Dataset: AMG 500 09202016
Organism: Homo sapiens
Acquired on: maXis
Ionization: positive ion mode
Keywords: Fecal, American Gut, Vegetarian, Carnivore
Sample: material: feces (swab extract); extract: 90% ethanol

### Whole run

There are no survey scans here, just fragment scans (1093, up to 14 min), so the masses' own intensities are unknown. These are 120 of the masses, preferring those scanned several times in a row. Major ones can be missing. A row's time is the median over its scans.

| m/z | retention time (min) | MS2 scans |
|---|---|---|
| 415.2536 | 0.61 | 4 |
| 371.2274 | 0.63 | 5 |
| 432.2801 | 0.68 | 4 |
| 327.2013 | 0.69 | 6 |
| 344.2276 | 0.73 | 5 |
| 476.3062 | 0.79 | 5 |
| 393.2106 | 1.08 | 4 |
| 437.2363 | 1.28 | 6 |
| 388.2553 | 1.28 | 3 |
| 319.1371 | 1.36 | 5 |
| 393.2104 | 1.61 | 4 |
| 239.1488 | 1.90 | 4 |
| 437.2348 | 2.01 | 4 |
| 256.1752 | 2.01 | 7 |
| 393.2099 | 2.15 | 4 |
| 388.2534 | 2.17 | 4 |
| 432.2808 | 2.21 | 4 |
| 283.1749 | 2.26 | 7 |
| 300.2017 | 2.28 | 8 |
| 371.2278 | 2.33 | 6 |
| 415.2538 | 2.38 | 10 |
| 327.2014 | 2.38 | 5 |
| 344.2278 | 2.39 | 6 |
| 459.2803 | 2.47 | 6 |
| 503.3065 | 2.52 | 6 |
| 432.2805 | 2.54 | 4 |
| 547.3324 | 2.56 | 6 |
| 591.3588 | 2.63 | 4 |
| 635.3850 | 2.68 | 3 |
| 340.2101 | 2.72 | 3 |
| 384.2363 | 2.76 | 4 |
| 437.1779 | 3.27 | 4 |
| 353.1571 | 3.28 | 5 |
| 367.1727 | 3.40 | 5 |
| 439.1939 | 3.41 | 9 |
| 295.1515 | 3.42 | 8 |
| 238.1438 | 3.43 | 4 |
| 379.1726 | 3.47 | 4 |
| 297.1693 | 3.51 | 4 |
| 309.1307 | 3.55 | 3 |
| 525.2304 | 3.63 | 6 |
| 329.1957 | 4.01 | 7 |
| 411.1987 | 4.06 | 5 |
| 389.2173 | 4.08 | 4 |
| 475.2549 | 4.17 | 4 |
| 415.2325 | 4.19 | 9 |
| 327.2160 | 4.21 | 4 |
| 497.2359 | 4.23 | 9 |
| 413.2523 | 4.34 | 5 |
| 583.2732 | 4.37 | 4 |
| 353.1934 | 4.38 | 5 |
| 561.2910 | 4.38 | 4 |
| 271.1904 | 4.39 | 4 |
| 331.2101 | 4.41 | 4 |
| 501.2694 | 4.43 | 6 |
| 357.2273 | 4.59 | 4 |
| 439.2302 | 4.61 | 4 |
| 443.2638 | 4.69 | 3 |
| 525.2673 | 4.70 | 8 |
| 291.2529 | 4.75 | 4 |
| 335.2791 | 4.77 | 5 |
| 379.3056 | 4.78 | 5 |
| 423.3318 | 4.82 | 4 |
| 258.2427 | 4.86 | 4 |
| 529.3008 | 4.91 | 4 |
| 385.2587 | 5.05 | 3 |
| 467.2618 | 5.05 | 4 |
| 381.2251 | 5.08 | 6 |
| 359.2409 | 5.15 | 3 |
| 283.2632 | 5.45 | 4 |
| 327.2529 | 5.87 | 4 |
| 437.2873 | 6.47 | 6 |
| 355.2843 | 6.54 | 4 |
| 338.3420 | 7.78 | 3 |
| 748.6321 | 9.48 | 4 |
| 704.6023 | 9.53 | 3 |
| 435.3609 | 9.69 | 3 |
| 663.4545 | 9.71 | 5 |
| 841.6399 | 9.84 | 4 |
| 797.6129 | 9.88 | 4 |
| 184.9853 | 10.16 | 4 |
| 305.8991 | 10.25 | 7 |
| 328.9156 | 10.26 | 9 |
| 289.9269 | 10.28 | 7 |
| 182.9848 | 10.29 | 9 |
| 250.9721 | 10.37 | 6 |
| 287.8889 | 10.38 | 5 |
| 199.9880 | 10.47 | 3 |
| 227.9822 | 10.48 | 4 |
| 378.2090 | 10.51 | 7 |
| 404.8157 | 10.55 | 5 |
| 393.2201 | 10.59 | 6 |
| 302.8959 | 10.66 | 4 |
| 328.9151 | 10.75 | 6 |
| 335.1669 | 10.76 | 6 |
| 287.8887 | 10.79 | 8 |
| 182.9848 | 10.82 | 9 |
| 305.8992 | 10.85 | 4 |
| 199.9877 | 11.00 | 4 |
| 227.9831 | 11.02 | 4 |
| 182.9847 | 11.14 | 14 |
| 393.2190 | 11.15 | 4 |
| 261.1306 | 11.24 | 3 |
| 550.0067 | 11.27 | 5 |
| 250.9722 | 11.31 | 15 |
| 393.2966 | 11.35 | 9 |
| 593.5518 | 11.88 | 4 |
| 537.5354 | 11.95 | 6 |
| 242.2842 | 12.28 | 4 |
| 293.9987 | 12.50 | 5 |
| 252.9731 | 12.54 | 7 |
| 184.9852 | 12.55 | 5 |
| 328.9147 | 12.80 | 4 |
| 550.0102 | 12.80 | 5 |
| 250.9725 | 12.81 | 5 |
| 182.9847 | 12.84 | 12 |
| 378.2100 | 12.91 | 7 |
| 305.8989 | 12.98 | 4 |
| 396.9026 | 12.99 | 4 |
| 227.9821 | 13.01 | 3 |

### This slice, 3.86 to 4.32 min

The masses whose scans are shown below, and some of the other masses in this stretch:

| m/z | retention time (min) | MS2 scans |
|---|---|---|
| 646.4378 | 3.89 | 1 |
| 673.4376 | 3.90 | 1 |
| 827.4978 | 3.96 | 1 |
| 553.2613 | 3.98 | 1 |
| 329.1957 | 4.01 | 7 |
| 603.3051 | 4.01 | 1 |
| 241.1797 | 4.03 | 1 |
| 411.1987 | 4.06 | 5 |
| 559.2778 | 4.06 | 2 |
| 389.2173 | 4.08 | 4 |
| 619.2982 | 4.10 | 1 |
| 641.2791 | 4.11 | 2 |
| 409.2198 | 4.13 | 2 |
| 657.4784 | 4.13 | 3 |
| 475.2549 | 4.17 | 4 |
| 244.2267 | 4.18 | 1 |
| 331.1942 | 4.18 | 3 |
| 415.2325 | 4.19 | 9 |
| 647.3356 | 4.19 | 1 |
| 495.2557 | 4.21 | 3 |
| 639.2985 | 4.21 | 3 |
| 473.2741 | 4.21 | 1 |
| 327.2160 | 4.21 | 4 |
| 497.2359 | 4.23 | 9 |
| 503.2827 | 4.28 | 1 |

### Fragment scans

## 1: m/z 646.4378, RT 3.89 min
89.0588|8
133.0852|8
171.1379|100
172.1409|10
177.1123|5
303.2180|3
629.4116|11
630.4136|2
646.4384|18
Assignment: Likely CCCCCCCC(=O)OCCOCCOCCOCCOCCOCCOCCOCCOCCOCCOCCO (C30H60O13, [M+NH4]+). (p = 0.73). Class: Fatty Acyls.
Structure candidates for C30H60O13 [M+NH4]+, most likely first:
CCCCCCCC(=O)OCCOCCOCCOCCOCCOCCOCCOCCOCCOCCOCCO: 0.73
CCCCC(CC)C(=O)OCCOCCOCCOCCOCCOCCOCCOCCOCCOCCOCCO: 0.07
other: 0.20
Peak formulas, by exact mass:
89.0588: C4H9O2+ (*CCOCCO)
133.0852: C6H13O3+ (*CCOCCOCCO)
171.1379: C10H19O2+ (*CCOC(=O)CCCCCCC)
177.1123: C8H17O4+ (*CCOCCOCCOCCO)
629.4116: C30H61O13+ (NH3 lost)
646.4384: C30H64NO13+ precursor

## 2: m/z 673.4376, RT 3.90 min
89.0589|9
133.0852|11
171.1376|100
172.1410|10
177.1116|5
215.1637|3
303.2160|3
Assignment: Tentatively CCCCCCCC(=O)OCCOCCOCCOCCOCCOCCOCCOCCOCCOCCOCCOCCO (C32H64O14, [M+H]+). (p = 0.69). Class: Fatty Acyls.
Structure candidates for C32H64O14 [M+H]+, most likely first:
CCCCCCCC(=O)OCCOCCOCCOCCOCCOCCOCCOCCOCCOCCOCCOCCO: 0.69
CCCCC(CC)C(=O)OCCOCCOCCOCCOCCOCCOCCOCCOCCOCCOCCOCCO: 0.08
other: 0.23
Peak formulas, by exact mass:
89.0589: C4H9O2+
133.0852: C6H13O3+
171.1376: C10H19O2+
177.1116: C8H17O4+

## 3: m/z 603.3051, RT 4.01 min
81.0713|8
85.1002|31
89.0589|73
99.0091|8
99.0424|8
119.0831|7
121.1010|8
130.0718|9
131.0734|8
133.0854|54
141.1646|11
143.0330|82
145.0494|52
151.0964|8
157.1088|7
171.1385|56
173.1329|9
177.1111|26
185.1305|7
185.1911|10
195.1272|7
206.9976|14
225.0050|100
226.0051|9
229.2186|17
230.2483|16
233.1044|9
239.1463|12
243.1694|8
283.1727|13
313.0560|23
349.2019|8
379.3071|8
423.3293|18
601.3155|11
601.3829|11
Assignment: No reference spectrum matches. Formula: undetermined. Low-mass fragments fit 173.1329 C13H17+, 171.1385 C10H19O2+, 141.1646 C10H21+, 121.1010 C9H13+, 89.0589 C4H9O2+, 85.1002 C6H13+. Possible markers: 89.0589 (polyethylene glycol unit).

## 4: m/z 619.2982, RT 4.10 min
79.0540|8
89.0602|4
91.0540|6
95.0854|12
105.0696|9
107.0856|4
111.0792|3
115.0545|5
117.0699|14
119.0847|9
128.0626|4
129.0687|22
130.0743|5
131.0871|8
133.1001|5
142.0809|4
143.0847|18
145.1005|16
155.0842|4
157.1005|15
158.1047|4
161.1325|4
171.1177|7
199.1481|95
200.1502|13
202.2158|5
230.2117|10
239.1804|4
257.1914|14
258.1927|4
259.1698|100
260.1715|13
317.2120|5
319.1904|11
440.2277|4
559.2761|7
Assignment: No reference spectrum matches. Formula: undetermined. Low-mass fragments fit 171.1177 C13H15+, 157.1005 C12H13+, 145.1005 C11H13+, 143.0847 C11H11+, 119.0847 C9H11+, 117.0699 C9H9+, 115.0545 C9H7+, 105.0696 C8H9+, 95.0854 C7H11+, 91.0540 C7H7+, 79.0540 C6H7+.

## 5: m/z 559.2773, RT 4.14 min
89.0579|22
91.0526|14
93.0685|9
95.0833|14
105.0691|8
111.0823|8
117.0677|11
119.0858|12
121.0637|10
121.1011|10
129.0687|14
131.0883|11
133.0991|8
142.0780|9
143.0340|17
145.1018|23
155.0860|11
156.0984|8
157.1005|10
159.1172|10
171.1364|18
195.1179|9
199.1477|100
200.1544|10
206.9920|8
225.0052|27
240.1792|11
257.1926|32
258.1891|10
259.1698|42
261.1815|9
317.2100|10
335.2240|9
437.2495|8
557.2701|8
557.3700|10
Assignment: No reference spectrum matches. Formula: undetermined. Low-mass fragments fit 159.1172 C12H15+, 157.1005 C12H13+, 155.0860 C12H11+, 145.1018 C11H13+, 121.1011 C9H13+, 119.0858 C9H11+, 105.0691 C8H9+.

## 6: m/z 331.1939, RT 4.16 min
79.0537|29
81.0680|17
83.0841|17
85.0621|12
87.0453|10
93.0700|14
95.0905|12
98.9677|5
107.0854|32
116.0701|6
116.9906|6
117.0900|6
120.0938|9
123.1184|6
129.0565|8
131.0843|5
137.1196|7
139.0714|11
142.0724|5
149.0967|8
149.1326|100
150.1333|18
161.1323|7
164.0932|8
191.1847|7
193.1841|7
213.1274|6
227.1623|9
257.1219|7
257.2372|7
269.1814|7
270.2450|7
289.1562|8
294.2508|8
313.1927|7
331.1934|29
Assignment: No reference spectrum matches. Formula: undetermined. Low-mass fragments fit 161.1323 C12H17+, 149.1326 C11H17+, 116.0701 C5H10NO2+, 107.0854 C8H11+, 93.0700 C7H9+, 79.0537 C6H7+.

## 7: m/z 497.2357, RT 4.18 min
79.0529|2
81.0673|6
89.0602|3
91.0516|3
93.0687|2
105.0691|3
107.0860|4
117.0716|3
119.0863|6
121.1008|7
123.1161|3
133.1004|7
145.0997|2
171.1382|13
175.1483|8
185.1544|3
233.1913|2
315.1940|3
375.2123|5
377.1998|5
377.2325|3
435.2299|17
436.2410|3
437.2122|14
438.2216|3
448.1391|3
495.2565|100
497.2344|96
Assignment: Ion formula probably C23H38NaO10+.

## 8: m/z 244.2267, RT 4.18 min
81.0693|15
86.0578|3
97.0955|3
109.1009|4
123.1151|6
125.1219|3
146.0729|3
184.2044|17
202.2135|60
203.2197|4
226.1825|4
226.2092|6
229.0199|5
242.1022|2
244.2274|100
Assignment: The ion is C14H30NO2+. A better scan would help confirm this.

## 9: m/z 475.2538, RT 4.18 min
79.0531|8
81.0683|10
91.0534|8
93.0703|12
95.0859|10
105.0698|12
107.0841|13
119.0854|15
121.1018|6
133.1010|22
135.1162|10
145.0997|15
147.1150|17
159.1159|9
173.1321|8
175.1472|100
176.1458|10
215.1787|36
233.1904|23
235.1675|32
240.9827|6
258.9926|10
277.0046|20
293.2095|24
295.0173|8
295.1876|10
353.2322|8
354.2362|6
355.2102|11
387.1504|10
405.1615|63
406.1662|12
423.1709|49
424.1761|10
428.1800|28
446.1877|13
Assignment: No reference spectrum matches. Formula: undetermined. Low-mass fragments fit 173.1321 C13H17+, 159.1159 C12H15+, 135.1162 C10H15+, 133.1010 C10H13+, 121.1018 C9H13+, 119.0854 C9H11+, 105.0698 C8H9+, 95.0859 C7H11+, 93.0703 C7H9+, 91.0534 C7H7+.

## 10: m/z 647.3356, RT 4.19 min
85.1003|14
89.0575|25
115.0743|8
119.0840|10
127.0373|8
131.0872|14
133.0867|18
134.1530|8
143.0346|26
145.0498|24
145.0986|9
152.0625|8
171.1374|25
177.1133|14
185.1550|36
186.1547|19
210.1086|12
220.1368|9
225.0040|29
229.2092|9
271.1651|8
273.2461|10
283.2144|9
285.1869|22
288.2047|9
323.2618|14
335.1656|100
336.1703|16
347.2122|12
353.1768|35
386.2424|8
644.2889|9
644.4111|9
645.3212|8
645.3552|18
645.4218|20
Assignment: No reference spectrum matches. Formula: undetermined. Low-mass fragments fit 133.0867 C6H13O3+, 85.1003 C6H13+. Possible markers: 133.0867 (polyethylene glycol unit).

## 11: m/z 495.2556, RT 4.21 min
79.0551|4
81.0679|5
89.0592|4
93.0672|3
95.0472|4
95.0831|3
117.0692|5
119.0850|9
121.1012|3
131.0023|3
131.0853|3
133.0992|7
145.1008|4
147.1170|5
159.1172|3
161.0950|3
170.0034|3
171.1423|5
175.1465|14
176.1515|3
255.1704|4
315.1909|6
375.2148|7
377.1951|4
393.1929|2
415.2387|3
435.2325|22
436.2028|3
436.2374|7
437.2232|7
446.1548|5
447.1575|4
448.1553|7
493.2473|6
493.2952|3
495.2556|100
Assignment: Ion formula probably C24H40NaO9+. A better scan would help confirm this. (p = 0.77).
Peak formulas, by exact mass:
79.0551: C6H7+
89.0592: C4H9O2+
95.0472: C4H8NaO+
117.0692: C9H9+
119.0850: C9H11+
121.1012: C9H13+
131.0853: C10H11+
145.1008: C11H13+
147.1170: C11H15+
159.1172: C12H15+
161.0950: C11H13O+
255.1704: C16H24NaO+
315.1909: C18H28NaO3+ (C6H12O6 lost)
393.1929: C21H29O7+
435.2325: C22H36NaO7+ (C2H4O2 lost)
495.2556: C24H40NaO9+ precursor

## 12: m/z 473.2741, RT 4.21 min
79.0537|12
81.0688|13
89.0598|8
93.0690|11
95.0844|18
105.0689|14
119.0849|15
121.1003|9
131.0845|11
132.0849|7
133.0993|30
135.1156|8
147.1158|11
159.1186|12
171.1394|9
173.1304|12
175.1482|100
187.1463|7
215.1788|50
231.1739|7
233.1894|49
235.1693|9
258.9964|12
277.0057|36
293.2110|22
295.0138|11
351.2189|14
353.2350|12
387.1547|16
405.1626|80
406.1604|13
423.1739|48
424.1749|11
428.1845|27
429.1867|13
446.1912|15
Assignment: Ion formula probably C24H41O9+.

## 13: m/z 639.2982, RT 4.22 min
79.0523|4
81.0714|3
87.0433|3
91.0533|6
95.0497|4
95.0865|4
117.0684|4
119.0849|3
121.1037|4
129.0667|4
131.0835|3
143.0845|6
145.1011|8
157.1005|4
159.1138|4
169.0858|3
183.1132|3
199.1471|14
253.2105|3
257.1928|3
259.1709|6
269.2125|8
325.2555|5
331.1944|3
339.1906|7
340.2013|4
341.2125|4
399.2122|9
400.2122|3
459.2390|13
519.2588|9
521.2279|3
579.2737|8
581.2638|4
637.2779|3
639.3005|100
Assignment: Ion formula probably C30H48NaO13+. A better scan would help confirm this. (p = 0.75).
Peak formulas, by exact mass:
87.0433: C4H7O2+
91.0533: C7H7+
95.0497: C6H7O+
119.0849: C9H11+
143.0845: C11H11+
145.1011: C11H13+
157.1005: C12H13+
169.0858: C9H13O3+
199.1471: C15H19+
269.2125: C16H29O3+
339.1906: C20H28NaO3+
341.2125: C22H29O3+
399.2122: C22H32NaO5+
579.2737: C28H44NaO11+ (C2H4O2 lost)
639.3005: C30H48NaO13+ precursor

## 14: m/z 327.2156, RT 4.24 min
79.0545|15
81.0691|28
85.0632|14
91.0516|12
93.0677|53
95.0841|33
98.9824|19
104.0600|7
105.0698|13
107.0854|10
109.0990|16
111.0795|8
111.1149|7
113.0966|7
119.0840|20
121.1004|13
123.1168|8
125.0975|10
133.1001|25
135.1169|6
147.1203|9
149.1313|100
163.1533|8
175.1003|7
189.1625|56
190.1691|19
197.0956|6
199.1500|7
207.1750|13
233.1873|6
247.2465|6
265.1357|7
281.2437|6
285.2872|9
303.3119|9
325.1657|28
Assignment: Likely formula C18H30O5 ([M+H]+, ion C18H31O5+). A better scan would help confirm this. (p = 0.90).
Peak formulas, by exact mass:
79.0545: C6H7+
81.0691: C6H9+
105.0698: C8H9+
107.0854: C8H11+
111.0795: C7H11O+
113.0966: C7H13O+
121.1004: C9H13+
123.1168: C9H15+
133.1001: C10H13+ (C8H18O5 lost)
135.1169: C10H15+ (C8H16O5 lost)
149.1313: C11H17+ (C7H14O5 lost)
189.1625: C14H21+ (C4H10O5 lost)
207.1750: C14H23O+ (C4H8O4 lost)

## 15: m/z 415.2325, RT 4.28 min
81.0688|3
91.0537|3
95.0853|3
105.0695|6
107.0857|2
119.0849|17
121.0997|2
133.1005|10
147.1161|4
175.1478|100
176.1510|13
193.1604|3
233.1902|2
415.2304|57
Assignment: Likely formula C21H34O8 ([M+H]+, ion C21H35O8+). (p = 0.90).
Structure candidates for C21H34O8 [M+H]+, most likely first:
CC(=O)OC(C)C=CC1=C(C)CC(OC2OC(CO)C(O)C(O)C2O)CC1(C)C (in silico): 0.11
other: 0.89
Peak formulas, by exact mass:
105.0695: C8H9+
119.0849: C9H11+
133.1005: C10H13+
147.1161: C11H15+
175.1478: C13H19+
415.2304: C21H35O8+ precursor

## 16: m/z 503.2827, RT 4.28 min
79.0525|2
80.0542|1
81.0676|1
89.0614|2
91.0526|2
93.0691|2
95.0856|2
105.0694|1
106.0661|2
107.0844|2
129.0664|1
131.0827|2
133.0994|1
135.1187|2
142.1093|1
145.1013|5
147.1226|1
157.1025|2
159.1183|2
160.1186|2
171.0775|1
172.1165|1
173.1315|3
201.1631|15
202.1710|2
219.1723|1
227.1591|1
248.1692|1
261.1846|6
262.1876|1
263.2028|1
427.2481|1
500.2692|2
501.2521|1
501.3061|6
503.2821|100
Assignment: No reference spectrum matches. Formula: undetermined. Low-mass fragments fit 145.1013 C11H13+, 105.0694 C8H9+, 95.0856 C7H11+, 93.0691 C7H9+.

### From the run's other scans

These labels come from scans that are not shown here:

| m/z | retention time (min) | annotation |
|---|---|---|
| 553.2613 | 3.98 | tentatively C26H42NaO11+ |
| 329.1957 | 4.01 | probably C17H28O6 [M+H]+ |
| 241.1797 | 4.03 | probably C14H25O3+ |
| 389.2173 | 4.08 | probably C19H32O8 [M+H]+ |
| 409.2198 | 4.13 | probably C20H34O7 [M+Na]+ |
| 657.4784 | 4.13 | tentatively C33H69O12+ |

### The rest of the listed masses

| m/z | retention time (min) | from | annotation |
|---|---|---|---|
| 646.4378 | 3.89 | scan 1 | likely CCCCCCCC(=O)OCCOCCOCCOCCOCCOCCOCCOCCOCCOCCOCCO, C30H60O13 [M+NH4]+, usually a lab contaminant |
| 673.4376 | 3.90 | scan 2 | tentatively CCCCCCCC(=O)OCCOCCOCCOCCOCCOCCOCCOCCOCCOCCOCCOCCO, C32H64O14 [M+H]+, usually a lab contaminant |
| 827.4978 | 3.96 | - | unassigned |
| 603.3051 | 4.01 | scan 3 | unassigned |
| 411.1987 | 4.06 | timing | probably [M+Na]+ of the molecule that gives 389.2173 (C19H32O8) |
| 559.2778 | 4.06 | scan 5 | unassigned |
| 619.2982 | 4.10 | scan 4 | unassigned |
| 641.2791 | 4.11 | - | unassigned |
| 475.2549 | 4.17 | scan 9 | unassigned |
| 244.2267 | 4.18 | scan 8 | probably C14H30NO2+ |
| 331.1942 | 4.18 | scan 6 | unassigned |
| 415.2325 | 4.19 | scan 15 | probably C21H34O8 [M+H]+ |
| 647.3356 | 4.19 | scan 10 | unassigned |
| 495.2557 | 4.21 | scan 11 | tentatively C24H40NaO9+ |
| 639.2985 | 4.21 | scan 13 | tentatively C30H48NaO13+ |
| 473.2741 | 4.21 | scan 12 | tentatively C24H41O9+ |
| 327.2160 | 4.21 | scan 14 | probably C18H30O5 [M+H]+ |
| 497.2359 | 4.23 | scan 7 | tentatively C23H38NaO10+ |
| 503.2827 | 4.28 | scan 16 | unassigned |

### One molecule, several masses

- At 4.08 min, 2 masses probably come from one molecule, C19H32O8: 389.2173 [M+H]+ and 411.1987 [M+Na]+.